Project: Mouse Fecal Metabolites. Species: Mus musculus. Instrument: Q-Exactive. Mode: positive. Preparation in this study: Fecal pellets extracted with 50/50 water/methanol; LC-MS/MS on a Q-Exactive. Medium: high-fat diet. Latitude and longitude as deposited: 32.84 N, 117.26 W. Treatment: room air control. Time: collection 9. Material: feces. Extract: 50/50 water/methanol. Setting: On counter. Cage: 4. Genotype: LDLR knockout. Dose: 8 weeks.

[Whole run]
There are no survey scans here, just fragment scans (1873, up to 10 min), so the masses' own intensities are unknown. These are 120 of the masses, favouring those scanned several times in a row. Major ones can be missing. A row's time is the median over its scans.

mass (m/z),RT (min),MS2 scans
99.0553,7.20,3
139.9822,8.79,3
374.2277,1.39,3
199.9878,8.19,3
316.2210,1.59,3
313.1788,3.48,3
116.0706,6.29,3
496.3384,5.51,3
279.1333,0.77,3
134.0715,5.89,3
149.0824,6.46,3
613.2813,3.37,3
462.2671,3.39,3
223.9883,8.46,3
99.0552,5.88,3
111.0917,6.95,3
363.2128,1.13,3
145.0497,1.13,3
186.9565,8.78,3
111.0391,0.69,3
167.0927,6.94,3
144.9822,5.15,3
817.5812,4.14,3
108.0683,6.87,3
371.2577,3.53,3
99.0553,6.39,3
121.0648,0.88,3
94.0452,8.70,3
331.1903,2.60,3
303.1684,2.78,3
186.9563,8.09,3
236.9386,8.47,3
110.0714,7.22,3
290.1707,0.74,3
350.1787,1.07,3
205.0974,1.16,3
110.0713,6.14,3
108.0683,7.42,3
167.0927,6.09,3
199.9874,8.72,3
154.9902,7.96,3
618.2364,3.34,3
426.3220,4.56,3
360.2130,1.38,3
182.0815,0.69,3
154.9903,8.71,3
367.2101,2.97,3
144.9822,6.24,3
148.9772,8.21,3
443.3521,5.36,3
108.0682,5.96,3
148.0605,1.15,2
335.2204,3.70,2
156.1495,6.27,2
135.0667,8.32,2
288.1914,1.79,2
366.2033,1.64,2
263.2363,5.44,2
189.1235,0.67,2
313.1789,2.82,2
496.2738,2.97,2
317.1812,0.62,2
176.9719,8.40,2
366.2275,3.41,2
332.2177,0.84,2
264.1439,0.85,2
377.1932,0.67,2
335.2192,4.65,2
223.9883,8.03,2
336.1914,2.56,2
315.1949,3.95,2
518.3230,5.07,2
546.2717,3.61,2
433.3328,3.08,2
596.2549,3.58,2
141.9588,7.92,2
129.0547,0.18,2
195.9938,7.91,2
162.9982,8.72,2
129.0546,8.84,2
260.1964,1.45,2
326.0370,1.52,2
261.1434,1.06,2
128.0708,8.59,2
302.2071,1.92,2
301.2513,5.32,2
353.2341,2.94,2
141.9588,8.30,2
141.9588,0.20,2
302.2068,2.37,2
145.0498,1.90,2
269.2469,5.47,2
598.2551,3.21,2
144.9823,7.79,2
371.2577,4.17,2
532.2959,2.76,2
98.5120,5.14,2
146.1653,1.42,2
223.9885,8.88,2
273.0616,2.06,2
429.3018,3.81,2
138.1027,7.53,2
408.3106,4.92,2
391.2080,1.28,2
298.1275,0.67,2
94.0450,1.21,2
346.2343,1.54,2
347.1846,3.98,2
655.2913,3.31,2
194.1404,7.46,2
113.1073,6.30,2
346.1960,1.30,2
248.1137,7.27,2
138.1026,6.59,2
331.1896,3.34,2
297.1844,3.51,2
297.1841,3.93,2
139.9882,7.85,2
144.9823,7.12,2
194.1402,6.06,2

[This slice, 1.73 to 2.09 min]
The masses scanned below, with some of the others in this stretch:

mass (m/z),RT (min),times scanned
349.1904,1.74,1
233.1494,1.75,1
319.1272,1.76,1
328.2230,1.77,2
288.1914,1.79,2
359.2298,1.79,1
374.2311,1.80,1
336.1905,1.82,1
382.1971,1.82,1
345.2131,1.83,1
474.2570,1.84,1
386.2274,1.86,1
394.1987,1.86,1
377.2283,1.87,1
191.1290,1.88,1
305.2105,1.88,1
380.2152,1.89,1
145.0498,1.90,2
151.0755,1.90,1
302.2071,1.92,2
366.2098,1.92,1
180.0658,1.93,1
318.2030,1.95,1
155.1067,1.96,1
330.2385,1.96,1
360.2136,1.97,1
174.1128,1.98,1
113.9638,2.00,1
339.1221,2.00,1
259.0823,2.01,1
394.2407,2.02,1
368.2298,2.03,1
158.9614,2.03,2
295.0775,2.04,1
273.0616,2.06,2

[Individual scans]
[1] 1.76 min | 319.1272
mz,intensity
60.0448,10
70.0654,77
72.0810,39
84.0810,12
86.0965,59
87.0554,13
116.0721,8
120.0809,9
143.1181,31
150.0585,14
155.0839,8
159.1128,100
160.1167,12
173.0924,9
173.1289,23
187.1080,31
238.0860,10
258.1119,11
Small ions: 120.0809 C8H10N+, 87.0554 C3H7N2O+, 86.0965 C5H12N+, 84.0810 C5H10N+, 72.0810 C4H10N+, 70.0654 C4H8N+, 60.0448 C2H6NO+. Often a marker: 86.0965 (leucine or isoleucine immonium), 70.0654 (proline immonium); isomers are possible. Candidate ion formulas, none certain: C16H19N2O5+, score 0.13. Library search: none.

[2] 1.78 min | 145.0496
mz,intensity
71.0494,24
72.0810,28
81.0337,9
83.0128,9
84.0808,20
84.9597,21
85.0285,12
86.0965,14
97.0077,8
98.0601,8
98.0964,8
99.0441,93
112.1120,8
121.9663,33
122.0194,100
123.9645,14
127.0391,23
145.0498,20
Neutral losses: H2O to 127.0391, CH2O2 to 99.0441, C2H4O2 to 85.0285, C2H2O3 to 71.0494. Small ions: 85.0285 C4H5O2+, 83.0128 C4H3O2+. No formula scored well. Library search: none.

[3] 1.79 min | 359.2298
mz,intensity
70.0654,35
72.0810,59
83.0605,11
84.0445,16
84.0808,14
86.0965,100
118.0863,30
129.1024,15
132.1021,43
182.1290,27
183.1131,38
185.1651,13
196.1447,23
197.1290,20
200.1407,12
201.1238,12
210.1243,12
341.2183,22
[M+H]+ of C16H30N4O5; a weak lead is Gln-Val-Leu, CC(C)CC(NC(=O)C(NC(=O)C(N)CCC(N)=O)C(C)C)C(=O)O or something close to it. Estimated probability 0.51.
Fragment ions:
m/z 341.2183 C16H29N4O4+ (loss of H2O)
m/z 210.1243 C10H16N3O2+
m/z 201.1238 C9H17N2O3+
m/z 197.1290 C10H17N2O2+
m/z 196.1447 C10H18N3O+
m/z 185.1651 C10H21N2O+
m/z 183.1131 C9H15N2O2+
m/z 182.1290 C9H16N3O+
m/z 132.1021 C6H14NO2+
m/z 129.1024 C6H13N2O+
m/z 118.0863 C5H12NO2+
m/z 86.0965 C5H12N+
m/z 84.0808 C5H10N+
m/z 84.0445 C4H6NO+
m/z 83.0605 C4H7N2+
m/z 72.0810 C4H10N+
m/z 70.0654 C4H8N+
Candidates for C16H30N4O5 [M+H]+, with the chance of each:
Gln-Val-Leu, CC(C)CC(NC(=O)C(NC(=O)C(N)CCC(N)=O)C(C)C)C(=O)O (0.33)
Gln-Val-Ile, CCC(C)C(NC(=O)C(NC(=O)C(N)CCC(N)=O)C(C)C)C(=O)O (0.12)
other (0.55)

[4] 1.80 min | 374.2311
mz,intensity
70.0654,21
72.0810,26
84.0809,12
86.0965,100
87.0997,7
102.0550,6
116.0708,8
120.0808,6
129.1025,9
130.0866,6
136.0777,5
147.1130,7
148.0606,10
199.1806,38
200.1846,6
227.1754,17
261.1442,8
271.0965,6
[M+H]+ of C17H31N3O6; a weak lead is Ile-Ile-Glu, CCC(C)C(N)C(=O)NC(C(=O)NC(CCC(=O)O)C(=O)O)C(C)CC or something close to it. Estimated probability 0.51.
Fragment ions:
m/z 261.1442 C11H21N2O5+
m/z 227.1754 C12H23N2O2+
m/z 199.1806 C11H23N2O+
m/z 148.0606 C5H10NO4+
m/z 147.1130 C6H15N2O2+
m/z 130.0866 C6H12NO2+
m/z 129.1025 C6H13N2O+
m/z 120.0808 C8H10N+
m/z 116.0708 C5H10NO2+
m/z 102.0550 C4H8NO2+
m/z 86.0965 C5H12N+
m/z 84.0809 C5H10N+
m/z 72.0810 C4H10N+
m/z 70.0654 C4H8N+
Candidates for C17H31N3O6 [M+H]+, with the chance of each:
Ile-Ile-Glu, CCC(C)C(N)C(=O)NC(C(=O)NC(CCC(=O)O)C(=O)O)C(C)CC (0.16)
Leu-Leu-Glu, CC(C)CC(N)C(=O)NC(CC(C)C)C(=O)NC(CCC(=O)O)C(=O)O (0.10)
Ile-Leu-Glu, CCC(C)C(N)C(=O)NC(CC(C)C)C(=O)NC(CCC(=O)O)C(=O)O (0.07)
Leu-Ile-Glu, CCC(C)C(NC(=O)C(N)CC(C)C)C(=O)NC(CCC(=O)O)C(=O)O (0.05)
other (0.62)

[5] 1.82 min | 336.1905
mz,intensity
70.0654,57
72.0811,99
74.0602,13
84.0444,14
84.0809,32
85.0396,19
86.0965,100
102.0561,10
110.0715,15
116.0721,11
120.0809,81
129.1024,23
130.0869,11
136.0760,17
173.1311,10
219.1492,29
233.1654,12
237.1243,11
[M+H]+ of C17H25N3O4; a weak lead is Gly-Leu-Phe, CC(C)CC(NC(=O)CN)C(=O)NC(Cc1ccccc1)C(=O)O or something close to it. Estimated probability 0.51.
Fragment ions:
m/z 237.1243 C12H17N2O3+ (loss of C5H9NO)
m/z 233.1654 C14H21N2O+
m/z 219.1492 C13H19N2O+
m/z 173.1311 C13H17+
m/z 136.0760 C8H10NO+
m/z 130.0869 C6H12NO2+
m/z 129.1024 C6H13N2O+
m/z 120.0809 C8H10N+
m/z 110.0715 C5H8N3+
m/z 102.0561 C4H8NO2+
m/z 86.0965 C5H12N+
m/z 85.0396 C3H5N2O+
m/z 84.0809 C5H10N+
m/z 84.0444 C4H6NO+
m/z 74.0602 C3H8NO+
m/z 72.0811 C4H10N+
m/z 70.0654 C4H8N+
Candidates for C17H25N3O4 [M+H]+, with the chance of each:
Gly-Leu-Phe, CC(C)CC(NC(=O)CN)C(=O)NC(Cc1ccccc1)C(=O)O (0.11)
Leu-Gly-Phe, CC(C)CC(N)C(=O)NCC(=O)NC(Cc1ccccc1)C(=O)O (0.05)
other (0.84)

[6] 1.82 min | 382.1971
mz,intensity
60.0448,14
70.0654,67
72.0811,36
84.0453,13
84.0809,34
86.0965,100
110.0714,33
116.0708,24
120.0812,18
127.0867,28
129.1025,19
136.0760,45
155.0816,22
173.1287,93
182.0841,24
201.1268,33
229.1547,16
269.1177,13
[M+H]+ of C18H27N3O6; a weak lead is Tyr-Thr-Val, CC(C)C(NC(=O)C(NC(=O)C(N)Cc1ccc(O)cc1)C(C)O)C(=O)O or something close to it. This scan alone may not settle the call. Estimated probability 0.51.
Fragment ions:
m/z 269.1177 C17H17O3+
m/z 229.1547 C11H21N2O3+
m/z 201.1268 C14H17O+
m/z 173.1287 C8H17N2O2+
m/z 155.0816 C7H11N2O2+
m/z 136.0760 C8H10NO+
m/z 129.1025 C6H13N2O+
m/z 127.0867 C6H11N2O+
m/z 120.0812 C8H10N+
m/z 116.0708 C5H10NO2+
m/z 110.0714 C5H8N3+
m/z 86.0965 C5H12N+
m/z 84.0809 C5H10N+
m/z 84.0453 C4H6NO+
m/z 72.0811 C4H10N+
m/z 70.0654 C4H8N+
m/z 60.0448 C2H6NO+
Candidates for C18H27N3O6 [M+H]+, with the chance of each:
Tyr-Thr-Val, CC(C)C(NC(=O)C(NC(=O)C(N)Cc1ccc(O)cc1)C(C)O)C(=O)O (0.37)
other (0.63)

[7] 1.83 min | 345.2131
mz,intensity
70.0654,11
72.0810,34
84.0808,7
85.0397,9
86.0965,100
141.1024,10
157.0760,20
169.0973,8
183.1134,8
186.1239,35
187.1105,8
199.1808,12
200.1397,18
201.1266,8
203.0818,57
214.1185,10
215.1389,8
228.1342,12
C15H29N4O5+; most likely C15H28N4O5 as [M+H]+. No structure assigned. This scan alone may not settle the call. Estimated probability 0.86.
Fragment ions:
m/z 228.1342 C10H18N3O3+
m/z 215.1389 C10H19N2O3+
m/z 214.1185 C9H16N3O3+
m/z 200.1397 C9H18N3O2+
m/z 199.1808 C11H23N2O+
m/z 186.1239 C8H16N3O2+
m/z 183.1134 C9H15N2O2+
m/z 169.0973 C8H13N2O2+
m/z 157.0760 C10H9N2+
m/z 141.1024 C7H13N2O+
m/z 86.0965 C5H12N+
m/z 85.0397 C3H5N2O+
m/z 84.0808 C5H10N+
m/z 72.0810 C4H10N+
m/z 70.0654 C4H8N+
Candidates for C15H28N4O5 [M+H]+, with the chance of each:
Val-Asn-Ile, CCC(C)C(NC(=O)C(CC(N)=O)NC(=O)C(N)C(C)C)C(=O)O (0.15)
Val-Asn-Leu, CC(C)CC(NC(=O)C(CC(N)=O)NC(=O)C(N)C(C)C)C(=O)O (0.04)
other (0.81)

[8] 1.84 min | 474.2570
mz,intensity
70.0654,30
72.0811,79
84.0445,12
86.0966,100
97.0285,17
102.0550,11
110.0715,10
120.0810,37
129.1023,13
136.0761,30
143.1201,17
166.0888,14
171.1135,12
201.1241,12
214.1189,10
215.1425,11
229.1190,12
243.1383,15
C20H36N5O8+; most likely C20H35N5O8 as [M+H]+. No structure assigned. This scan alone may not settle the call. Estimated probability 0.86.
Fragment ions:
m/z 243.1383 C16H19O2+
m/z 229.1190 C10H17N2O4+
m/z 215.1425 C15H19O+
m/z 214.1189 C9H16N3O3+
m/z 201.1241 C9H17N2O3+
m/z 171.1135 C8H15N2O2+
m/z 136.0761 C8H10NO+
m/z 129.1023 C6H13N2O+
m/z 120.0810 C8H10N+
m/z 110.0715 C5H8N3+
m/z 102.0550 C4H8NO2+
m/z 97.0285 C5H5O2+
m/z 86.0966 C5H12N+
m/z 84.0445 C4H6NO+
m/z 72.0811 C4H10N+
m/z 70.0654 C4H8N+

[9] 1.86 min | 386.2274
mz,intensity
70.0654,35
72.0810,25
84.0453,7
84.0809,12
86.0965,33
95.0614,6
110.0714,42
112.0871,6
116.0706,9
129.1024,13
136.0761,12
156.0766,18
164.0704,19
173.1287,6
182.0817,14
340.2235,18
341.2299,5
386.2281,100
C18H32N3O6+; most likely C18H31N3O6 as [M+H]+. No structure assigned. Estimated probability 0.83.
Fragment ions:
m/z 386.2281 C18H32N3O6+ (precursor)
m/z 340.2235 C17H30N3O4+ (loss of CH2O2)
m/z 182.0817 C9H12NO3+
m/z 173.1287 C8H17N2O2+
m/z 164.0704 C9H10NO2+
m/z 156.0766 C6H10N3O2+
m/z 136.0761 C8H10NO+
m/z 129.1024 C6H13N2O+
m/z 116.0706 C5H10NO2+
m/z 112.0871 C5H10N3+
m/z 110.0714 C5H8N3+
m/z 95.0614 C5H7N2+
m/z 86.0965 C5H12N+
m/z 84.0809 C5H10N+
m/z 84.0453 C4H6NO+
m/z 72.0810 C4H10N+
m/z 70.0654 C4H8N+

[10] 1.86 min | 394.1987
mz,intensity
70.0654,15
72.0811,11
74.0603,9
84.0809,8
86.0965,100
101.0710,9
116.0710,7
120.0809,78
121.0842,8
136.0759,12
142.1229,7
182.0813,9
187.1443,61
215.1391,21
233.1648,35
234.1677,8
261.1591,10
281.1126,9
C19H28N3O6+; most likely C19H27N3O6 as [M+H]+. No structure assigned. Estimated probability 0.88.
Fragment ions:
m/z 281.1126 C13H17N2O5+
m/z 261.1591 C15H21N2O2+
m/z 233.1648 C14H21N2O+
m/z 215.1391 C10H19N2O3+
m/z 187.1443 C9H19N2O2+
m/z 182.0813 C9H12NO3+
m/z 142.1229 C8H16NO+
m/z 136.0759 C8H10NO+
m/z 120.0809 C8H10N+
m/z 116.0710 C5H10NO2+
m/z 101.0710 C4H9N2O+
m/z 86.0965 C5H12N+
m/z 84.0809 C5H10N+
m/z 74.0603 C3H8NO+
m/z 72.0811 C4H10N+
m/z 70.0654 C4H8N+
Candidates for C19H27N3O6 [M+H]+, with the chance of each:
Ile-Phe-Asp, CCC(C)C(N)C(=O)NC(Cc1ccccc1)C(=O)NC(CC(=O)O)C(=O)O (0.24)
Leu-Phe-Asp, CC(C)CC(N)C(=O)NC(Cc1ccccc1)C(=O)NC(CC(=O)O)C(=O)O (0.05)
other (0.71)

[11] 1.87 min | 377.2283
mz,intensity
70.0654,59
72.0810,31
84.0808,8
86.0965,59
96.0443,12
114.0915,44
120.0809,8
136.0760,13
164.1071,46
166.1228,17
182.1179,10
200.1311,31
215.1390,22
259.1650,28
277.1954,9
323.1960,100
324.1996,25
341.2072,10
C17H33N2O7+; most likely C17H32N2O7 as [M+H]+. No structure assigned. Estimated probability 0.87.
Fragment ions:
m/z 341.2072 C17H29N2O5+ (loss of 2 H2O)
m/z 323.1960 C17H27N2O4+ (loss of 3 H2O)
m/z 259.1650 C12H23N2O4+
m/z 215.1390 C10H19N2O3+
m/z 182.1179 C10H16NO2+
m/z 166.1228 C10H16NO+
m/z 164.1071 C10H14NO+
m/z 136.0760 C8H10NO+
m/z 120.0809 C8H10N+
m/z 114.0915 C6H12NO+
m/z 96.0443 C5H6NO+
m/z 86.0965 C5H12N+
m/z 84.0808 C5H10N+
m/z 72.0810 C4H10N+
m/z 70.0654 C4H8N+

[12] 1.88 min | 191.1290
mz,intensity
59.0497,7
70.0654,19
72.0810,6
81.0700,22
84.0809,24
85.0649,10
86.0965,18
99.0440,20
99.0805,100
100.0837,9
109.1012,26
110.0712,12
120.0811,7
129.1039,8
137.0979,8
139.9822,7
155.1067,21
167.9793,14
Small ions: 120.0811 C8H10N+, 86.0965 C5H12N+, 84.0809 C5H10N+, 70.0654 C4H8N+, 59.0497 C3H7O+. Often a marker: 86.0965 (leucine or isoleucine immonium), 84.0809 (lysine or pipecolate immonium), 70.0654 (proline immonium); isomers are possible. No formula scored well. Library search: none.

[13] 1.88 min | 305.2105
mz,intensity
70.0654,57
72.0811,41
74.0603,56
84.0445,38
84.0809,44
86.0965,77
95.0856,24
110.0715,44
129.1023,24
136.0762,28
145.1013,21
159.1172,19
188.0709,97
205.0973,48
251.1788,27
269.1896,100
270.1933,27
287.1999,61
Neutral losses: H2O to 287.1999, 2 H2O to 269.1896, 3 H2O to 251.1788. Small ions: 159.1172 C12H15+, 145.1013 C11H13+, 95.0856 C7H11+, 86.0965 C5H12N+, 84.0809 C5H10N+, 84.0445 C4H6NO+, 74.0603 C3H8NO+, 72.0811 C4H10N+, 70.0654 C4H8N+. Often a marker: 86.0965 (leucine or isoleucine immonium), 84.0809 (lysine or pipecolate immonium), 84.0445 (glutamate or glutamine fragment); isomers are possible. No formula scored well. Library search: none.

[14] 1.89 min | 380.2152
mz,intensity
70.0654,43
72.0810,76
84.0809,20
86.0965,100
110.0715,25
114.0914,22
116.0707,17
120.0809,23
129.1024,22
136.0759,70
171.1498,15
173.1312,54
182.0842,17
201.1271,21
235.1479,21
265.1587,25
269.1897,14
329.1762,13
[M+H]+ of C19H29N3O5; a weak lead is Val-Val-Tyr, CC(C)C(N)C(=O)NC(C(=O)NC(Cc1ccc(O)cc1)C(=O)O)C(C)C or something close to it. Estimated probability 0.51. Likely class: Polypeptides. This scan alone may not settle the call.
Fragment ions:
m/z 235.1479 C18H19+
m/z 201.1271 C14H17O+
m/z 173.1312 C13H17+
m/z 171.1498 C9H19N2O+
m/z 136.0759 C8H10NO+
m/z 129.1024 C6H13N2O+
m/z 120.0809 C8H10N+
m/z 116.0707 C5H10NO2+
m/z 114.0914 C6H12NO+
m/z 110.0715 C5H8N3+
m/z 86.0965 C5H12N+
m/z 84.0809 C5H10N+
m/z 72.0810 C4H10N+
m/z 70.0654 C4H8N+

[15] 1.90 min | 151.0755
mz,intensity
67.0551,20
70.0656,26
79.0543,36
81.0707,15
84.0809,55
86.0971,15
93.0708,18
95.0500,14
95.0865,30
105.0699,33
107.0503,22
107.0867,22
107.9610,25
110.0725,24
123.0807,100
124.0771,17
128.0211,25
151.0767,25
Neutral losses: CO to 123.0807, CO2 to 107.0867, CH2O2 to 105.0699. Small ions: 107.0867 C8H11+, 107.0503 C7H7O+, 105.0699 C8H9+, 95.0865 C7H11+, 95.0500 C6H7O+, 93.0708 C7H9+, 86.0971 C5H12N+, 81.0707 C6H9+, 79.0543 C6H7+, 70.0656 C4H8N+, 67.0551 C5H7+. Often a marker: 86.0971 (leucine or isoleucine immonium), 70.0656 (proline immonium); isomers are possible. No formula scored well. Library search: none.

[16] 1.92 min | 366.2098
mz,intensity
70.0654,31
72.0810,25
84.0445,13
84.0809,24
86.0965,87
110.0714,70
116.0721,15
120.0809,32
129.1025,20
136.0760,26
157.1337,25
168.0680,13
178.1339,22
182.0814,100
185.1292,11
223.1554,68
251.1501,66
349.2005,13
C17H28N5O4+; most likely C17H27N5O4 as [M+H]+. No structure assigned. This scan alone may not settle the call. Estimated probability 0.81.
Fragment ions:
m/z 251.1501 C12H19N4O2+
m/z 223.1554 C11H19N4O+
m/z 185.1292 C9H17N2O2+
m/z 182.0814 C9H12NO3+
m/z 178.1339 C10H16N3+
m/z 157.1337 C8H17N2O+
m/z 136.0760 C8H10NO+
m/z 129.1025 C6H13N2O+
m/z 120.0809 C8H10N+
m/z 110.0714 C5H8N3+
m/z 86.0965 C5H12N+
m/z 84.0809 C5H10N+
m/z 84.0445 C4H6NO+
m/z 72.0810 C4H10N+
m/z 70.0654 C4H8N+
Candidates for C17H27N5O4 [M+H]+, with the chance of each:
CC(C)CC(N)C(=O)NC(Cc1cnc[nH]1)C(=O)N1CCCC1C(=O)O (0.04)
CC(C)CC(NC(=O)C(N)Cc1cnc[nH]1)C(=O)N1CCCC1C(=O)O (0.03)
CCC(C)C(NC(=O)C(N)Cc1cnc[nH]1)C(=O)N1CCCC1C(=O)O (0.03)
other (0.90)

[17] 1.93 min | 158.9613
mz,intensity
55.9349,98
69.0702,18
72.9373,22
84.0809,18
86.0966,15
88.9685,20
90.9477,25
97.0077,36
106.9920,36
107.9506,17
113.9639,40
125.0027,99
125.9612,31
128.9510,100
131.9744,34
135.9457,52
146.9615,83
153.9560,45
Likely salt cluster ion. Estimated probability 0.80.

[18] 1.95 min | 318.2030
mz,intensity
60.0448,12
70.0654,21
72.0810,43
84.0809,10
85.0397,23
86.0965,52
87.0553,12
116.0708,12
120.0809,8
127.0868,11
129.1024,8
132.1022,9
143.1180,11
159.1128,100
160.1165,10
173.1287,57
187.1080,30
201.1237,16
C14H28N3O5+; most likely C14H27N3O5 as [M+H]+. No structure assigned. Estimated probability 0.96.
Fragment ions:
m/z 201.1237 C9H17N2O3+
m/z 187.1080 C8H15N2O3+
m/z 173.1287 C8H17N2O2+
m/z 159.1128 C7H15N2O2+
m/z 143.1180 C7H15N2O+
m/z 132.1022 C6H14NO2+
m/z 129.1024 C6H13N2O+
m/z 127.0868 C6H11N2O+
m/z 120.0809 C8H10N+
m/z 116.0708 C5H10NO2+
m/z 87.0553 C3H7N2O+
m/z 86.0965 C5H12N+
m/z 85.0397 C3H5N2O+
m/z 84.0809 C5H10N+
m/z 72.0810 C4H10N+
m/z 70.0654 C4H8N+
m/z 60.0448 C2H6NO+
Candidates for C14H27N3O5 [M+H]+, with the chance of each:
Ser-Val-Ile, CCC(C)C(NC(=O)C(NC(=O)C(N)CO)C(C)C)C(=O)O (0.20)
Ser-Val-Leu, CC(C)CC(NC(=O)C(NC(=O)C(N)CO)C(C)C)C(=O)O (0.15)
Ser-Leu-Val, CC(C)CC(NC(=O)C(N)CO)C(=O)NC(C(=O)O)C(C)C (0.07)
other (0.58)

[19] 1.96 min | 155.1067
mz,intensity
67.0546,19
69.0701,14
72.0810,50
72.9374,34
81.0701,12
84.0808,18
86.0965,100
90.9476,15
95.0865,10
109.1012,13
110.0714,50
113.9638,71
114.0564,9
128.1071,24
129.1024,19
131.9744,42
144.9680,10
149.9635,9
Neutral losses: CH2O2 to 109.1012, C2H4O2 to 95.0865. Small ions: 109.1012 C8H13+, 95.0865 C7H11+, 86.0965 C5H12N+, 84.0808 C5H10N+, 81.0701 C6H9+, 69.0701 C5H9+, 67.0546 C5H7+. Often a marker: 86.0965 (leucine or isoleucine immonium), 84.0808 (lysine or pipecolate immonium); isomers are possible. No formula scored well. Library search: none.

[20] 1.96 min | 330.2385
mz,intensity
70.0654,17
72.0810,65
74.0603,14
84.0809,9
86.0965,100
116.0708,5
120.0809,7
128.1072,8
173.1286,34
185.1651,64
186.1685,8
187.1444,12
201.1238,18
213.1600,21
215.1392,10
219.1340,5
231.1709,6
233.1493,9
C16H32N3O4+; most likely C16H31N3O4 as [M+H]+. No structure assigned. Estimated probability 0.95.
Fragment ions:
m/z 233.1493 C10H21N2O4+ (loss of C6H11N)
m/z 231.1709 C11H23N2O3+ (loss of C5H9NO)
m/z 219.1340 C9H19N2O4+
m/z 215.1392 C10H19N2O3+
m/z 213.1600 C11H21N2O2+
m/z 201.1238 C9H17N2O3+
m/z 187.1444 C9H19N2O2+
m/z 185.1651 C10H21N2O+
m/z 173.1286 C8H17N2O2+
m/z 128.1072 C7H14NO+
m/z 120.0809 C8H10N+
m/z 116.0708 C5H10NO2+
m/z 86.0965 C5H12N+
m/z 84.0809 C5H10N+
m/z 74.0603 C3H8NO+
m/z 72.0810 C4H10N+
m/z 70.0654 C4H8N+
Candidates for C16H31N3O4 [M+H]+, with the chance of each:
Leu-Val-Val, CC(C)CC(N)C(=O)NC(C(=O)NC(C(=O)O)C(C)C)C(C)C (0.11)
Ile-Val-Val, CCC(C)C(N)C(=O)NC(C(=O)NC(C(=O)O)C(C)C)C(C)C (0.05)
Val-Ile-Val, CCC(C)C(NC(=O)C(N)C(C)C)C(=O)NC(C(=O)O)C(C)C (0.05)
Val-Leu-Val, CC(C)CC(NC(=O)C(N)C(C)C)C(=O)NC(C(=O)O)C(C)C (0.03)
other (0.76)

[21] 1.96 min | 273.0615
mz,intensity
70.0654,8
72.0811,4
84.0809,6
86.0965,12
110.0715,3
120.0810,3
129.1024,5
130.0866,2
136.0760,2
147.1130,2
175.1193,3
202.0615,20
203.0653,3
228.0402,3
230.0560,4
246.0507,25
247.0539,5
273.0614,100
C12H9N4O4+; most likely C12H8N4O4 as [M+H]+. No structure assigned. Estimated probability 0.84. Likely class: Pteridines and derivatives.
Fragment ions:
m/z 273.0614 C12H9N4O4+ (precursor)
m/z 246.0507 C11H8N3O4+ (loss of HCN)
m/z 230.0560 C11H8N3O3+ (loss of HNCO)
m/z 228.0402 C11H6N3O3+ (loss of CH3NO)
m/z 202.0615 C10H8N3O2+ (loss of C2HNO2)
Candidates for C12H8N4O4 [M+H]+, with the chance of each:
5-methyl-[1,3]benzodioxolo[5,6-g]pteridine-7,9-dione, Cn1c2nc(=O)[nH]c(=O)c-2nc2cc3c(cc21)OCO3 (0.10)
7-methyl-2,4-dioxo-1H-benzo[g]pteridine-8-carboxylic acid, Cc1cc2nc3c(=O)[nH]c(=O)[nH]c3nc2cc1C(=O)O (0.08)
8-methyl-2,4-dioxo-1H-benzo[g]pteridine-7-carboxylic acid, Cc1cc2nc3[nH]c(=O)[nH]c(=O)c3nc2cc1C(=O)O (0.07)
other (0.75)

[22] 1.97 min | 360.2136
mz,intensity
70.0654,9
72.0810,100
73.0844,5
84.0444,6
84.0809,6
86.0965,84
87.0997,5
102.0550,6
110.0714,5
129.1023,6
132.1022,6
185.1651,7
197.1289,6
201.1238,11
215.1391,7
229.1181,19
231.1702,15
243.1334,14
C16H30N3O6+; most likely C16H29N3O6 as [M+H]+. No structure assigned. Estimated probability 1.00.
Fragment ions:
m/z 243.1334 C11H19N2O4+
m/z 231.1702 C11H23N2O3+
m/z 229.1181 C10H17N2O4+
m/z 215.1391 C10H19N2O3+
m/z 201.1238 C9H17N2O3+
m/z 197.1289 C10H17N2O2+
m/z 185.1651 C10H21N2O+
m/z 132.1022 C6H14NO2+
m/z 129.1023 C6H13N2O+
m/z 110.0714 C5H8N3+
m/z 102.0550 C4H8NO2+
m/z 86.0965 C5H12N+
m/z 84.0809 C5H10N+
m/z 84.0444 C4H6NO+
m/z 72.0810 C4H10N+
m/z 70.0654 C4H8N+
Candidates for C16H29N3O6 [M+H]+, with the chance of each:
Val-Glu-Ile, CCC(C)C(NC(=O)C(CCC(=O)O)NC(=O)C(N)C(C)C)C(=O)O (0.07)
Glu-Val-Ile, CCC(C)C(NC(=O)C(NC(=O)C(N)CCC(=O)O)C(C)C)C(=O)O (0.03)
other (0.90)

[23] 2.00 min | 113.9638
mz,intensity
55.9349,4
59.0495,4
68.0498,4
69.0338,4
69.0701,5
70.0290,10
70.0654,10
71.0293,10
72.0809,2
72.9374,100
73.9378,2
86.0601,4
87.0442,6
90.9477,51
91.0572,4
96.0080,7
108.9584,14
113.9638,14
Probably not a sample metabolite as such: iron adduct ion, FeC2H4NO+. Estimated probability 0.97.

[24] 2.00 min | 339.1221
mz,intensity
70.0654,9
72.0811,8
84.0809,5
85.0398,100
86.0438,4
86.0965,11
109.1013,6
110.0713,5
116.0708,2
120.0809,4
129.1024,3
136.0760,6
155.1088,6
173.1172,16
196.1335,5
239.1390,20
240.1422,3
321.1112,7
Candidate ion formulas, none certain: C12H23N2O7S+, score 0.53. If right, neutral C12H22N2O7S, [M+H]+. Assuming C12H23N2O7S+: fragments: 321.1112 C12H21N2O6S+, 239.1390 C12H19N2O3+, 196.1335 C11H18NO2+, 173.1172 C9H17O3+, 136.0760 C8H10NO+, 109.1013 C8H13+, 86.0965 C5H12N+, 85.0398 C3H5N2O+, 84.0809 C5H10N+, 72.0811 C4H10N+, 70.0654 C4H8N+. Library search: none.

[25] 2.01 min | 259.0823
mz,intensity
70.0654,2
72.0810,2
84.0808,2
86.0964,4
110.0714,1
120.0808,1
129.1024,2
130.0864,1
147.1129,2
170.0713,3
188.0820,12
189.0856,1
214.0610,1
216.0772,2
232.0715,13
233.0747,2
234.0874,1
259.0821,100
C12H11N4O3+; most likely C12H10N4O3 as [M+H]+. No structure assigned. Estimated probability 0.85. Likely class: Pteridines and derivatives.
Fragment ions:
m/z 259.0821 C12H11N4O3+ (precursor)
m/z 232.0715 C11H10N3O3+ (loss of HCN)
m/z 216.0772 C11H10N3O2+ (loss of HNCO)
m/z 214.0610 C11H8N3O2+ (loss of CH3NO)
m/z 188.0820 C10H10N3O+ (loss of C2HNO2)
m/z 170.0713 C10H8N3+ (loss of C2H3NO3)
Candidates for C12H10N4O3 [M+H]+, with the chance of each:
11-hydroxylumichrome, Cc1cc2nc3[nH]c(=O)[nH]c(=O)c3nc2cc1CO (0.17)
8-methoxy-7-methyl-1H-benzo[g]pteridine-2,4-dione, COc1cc2nc3[nH]c(=O)[nH]c(=O)c3nc2cc1C (0.04)
8-(hydroxymethyl)-7-methyl-1H-benzo[g]pteridine-2,4-dione, Cc1cc2nc3c(=O)[nH]c(=O)nc-3[nH]c2cc1CO (in silico) (0.03)
other (0.76)

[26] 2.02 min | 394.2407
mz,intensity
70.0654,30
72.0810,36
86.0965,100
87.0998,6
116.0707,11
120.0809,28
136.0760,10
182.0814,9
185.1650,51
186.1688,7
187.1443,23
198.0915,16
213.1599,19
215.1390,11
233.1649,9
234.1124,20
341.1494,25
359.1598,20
Small ions: 120.0809 C8H10N+, 116.0707 C5H10NO2+, 86.0965 C5H12N+, 72.0810 C4H10N+, 70.0654 C4H8N+. Often a marker: 120.0809 (phenylalanine immonium), 86.0965 (leucine or isoleucine immonium), 70.0654 (proline immonium); isomers are possible. No formula scored well. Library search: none.

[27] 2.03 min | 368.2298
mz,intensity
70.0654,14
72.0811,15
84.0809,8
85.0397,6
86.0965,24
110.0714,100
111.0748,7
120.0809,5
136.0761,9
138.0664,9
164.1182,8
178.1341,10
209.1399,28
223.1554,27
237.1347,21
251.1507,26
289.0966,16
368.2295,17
C17H30N5O4+; most likely C17H29N5O4 as [M+H]+. No structure assigned. Estimated probability 0.95.
Fragment ions:
m/z 368.2295 C17H30N5O4+ (precursor)
m/z 251.1507 C12H19N4O2+
m/z 237.1347 C11H17N4O2+
m/z 223.1554 C11H19N4O+
m/z 209.1399 C10H17N4O+
m/z 178.1341 C10H16N3+
m/z 164.1182 C9H14N3+
m/z 138.0664 C6H8N3O+
m/z 136.0761 C8H10NO+
m/z 120.0809 C8H10N+
m/z 110.0714 C5H8N3+
m/z 86.0965 C5H12N+
m/z 85.0397 C3H5N2O+
m/z 84.0809 C5H10N+
m/z 72.0811 C4H10N+
m/z 70.0654 C4H8N+
Candidates for C17H29N5O4 [M+H]+, with the chance of each:
CC(C)CC(NC(=O)C(NC(=O)C(N)Cc1cnc[nH]1)C(C)C)C(=O)O (0.12)
CCC(C)C(NC(=O)C(NC(=O)C(N)Cc1cnc[nH]1)C(C)C)C(=O)O (0.09)
other (0.79)

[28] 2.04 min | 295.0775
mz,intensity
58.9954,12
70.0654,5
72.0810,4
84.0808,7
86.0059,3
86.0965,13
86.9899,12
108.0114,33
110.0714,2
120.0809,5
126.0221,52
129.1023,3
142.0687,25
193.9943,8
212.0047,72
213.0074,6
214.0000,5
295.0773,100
C10H19N2O4S2+; most likely C10H18N2O4S2 as [M+H]+. No structure assigned. Estimated probability 0.81.
Fragment ions:
m/z 295.0773 C10H19N2O4S2+ (precursor)
m/z 214.0000 C8H8NO2S2+
m/z 212.0047 C5H10NO4S2+ (loss of C5H9N)
m/z 193.9943 C5H8NO3S2+
m/z 142.0687 C7H12NS+
m/z 126.0221 C2H8NO3S+
m/z 120.0809 C8H10N+
m/z 108.0114 C2H6NO2S+
m/z 86.9899 C3H3OS+
m/z 86.0965 C5H12N+
m/z 86.0059 C3H4NS+
m/z 84.0808 C5H10N+
m/z 72.0810 C4H10N+
m/z 70.0654 C4H8N+
m/z 58.9954 C2H3S+
Candidates for C10H18N2O4S2 [M+H]+, with the chance of each:
CCC(C)C1=NC(C(=O)NCCS(=O)(=O)O)CS1 (0.48)
other (0.52)

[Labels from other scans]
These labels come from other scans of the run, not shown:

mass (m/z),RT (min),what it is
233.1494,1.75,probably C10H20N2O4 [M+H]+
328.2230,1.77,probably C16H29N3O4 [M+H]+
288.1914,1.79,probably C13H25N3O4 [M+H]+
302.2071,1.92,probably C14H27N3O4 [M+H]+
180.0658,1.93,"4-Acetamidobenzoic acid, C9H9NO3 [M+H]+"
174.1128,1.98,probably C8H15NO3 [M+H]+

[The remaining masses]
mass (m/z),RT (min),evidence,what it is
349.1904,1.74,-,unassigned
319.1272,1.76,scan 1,unassigned
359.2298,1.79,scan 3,"tentatively Gln-Val-Leu or an isomer, C16H30N4O5 [M+H]+"
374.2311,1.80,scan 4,"tentatively Ile-Ile-Glu or an isomer, C17H31N3O6 [M+H]+"
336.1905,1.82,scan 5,"tentatively Gly-Leu-Phe or an isomer, C17H25N3O4 [M+H]+"
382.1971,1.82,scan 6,"tentatively Tyr-Thr-Val or an isomer, C18H27N3O6 [M+H]+"
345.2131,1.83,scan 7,probably C15H28N4O5 [M+H]+
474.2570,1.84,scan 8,probably C20H35N5O8 [M+H]+
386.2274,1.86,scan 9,probably C18H31N3O6 [M+H]+
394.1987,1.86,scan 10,probably C19H27N3O6 [M+H]+
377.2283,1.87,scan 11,probably C17H32N2O7 [M+H]+
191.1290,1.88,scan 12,unassigned
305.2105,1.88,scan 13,unassigned
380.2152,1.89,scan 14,"tentatively Val-Val-Tyr or an isomer, C19H29N3O5 [M+H]+"
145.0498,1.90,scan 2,unassigned
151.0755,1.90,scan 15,unassigned
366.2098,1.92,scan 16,probably C17H27N5O4 [M+H]+
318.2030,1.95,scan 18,probably C14H27N3O5 [M+H]+
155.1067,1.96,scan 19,unassigned
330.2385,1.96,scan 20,probably C16H31N3O4 [M+H]+
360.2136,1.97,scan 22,probably C16H29N3O6 [M+H]+
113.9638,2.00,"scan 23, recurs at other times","probably an iron adduct ion (perhaps background, or a peak's tail)"
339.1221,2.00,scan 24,unassigned
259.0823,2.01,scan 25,probably C12H10N4O3 [M+H]+
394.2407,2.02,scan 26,unassigned
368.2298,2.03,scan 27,probably C17H29N5O4 [M+H]+
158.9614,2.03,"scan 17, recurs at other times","probably a salt cluster ion (perhaps background, or a peak's tail)"
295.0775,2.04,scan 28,probably C10H18N2O4S2 [M+H]+
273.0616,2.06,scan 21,probably C12H8N4O4 [M+H]+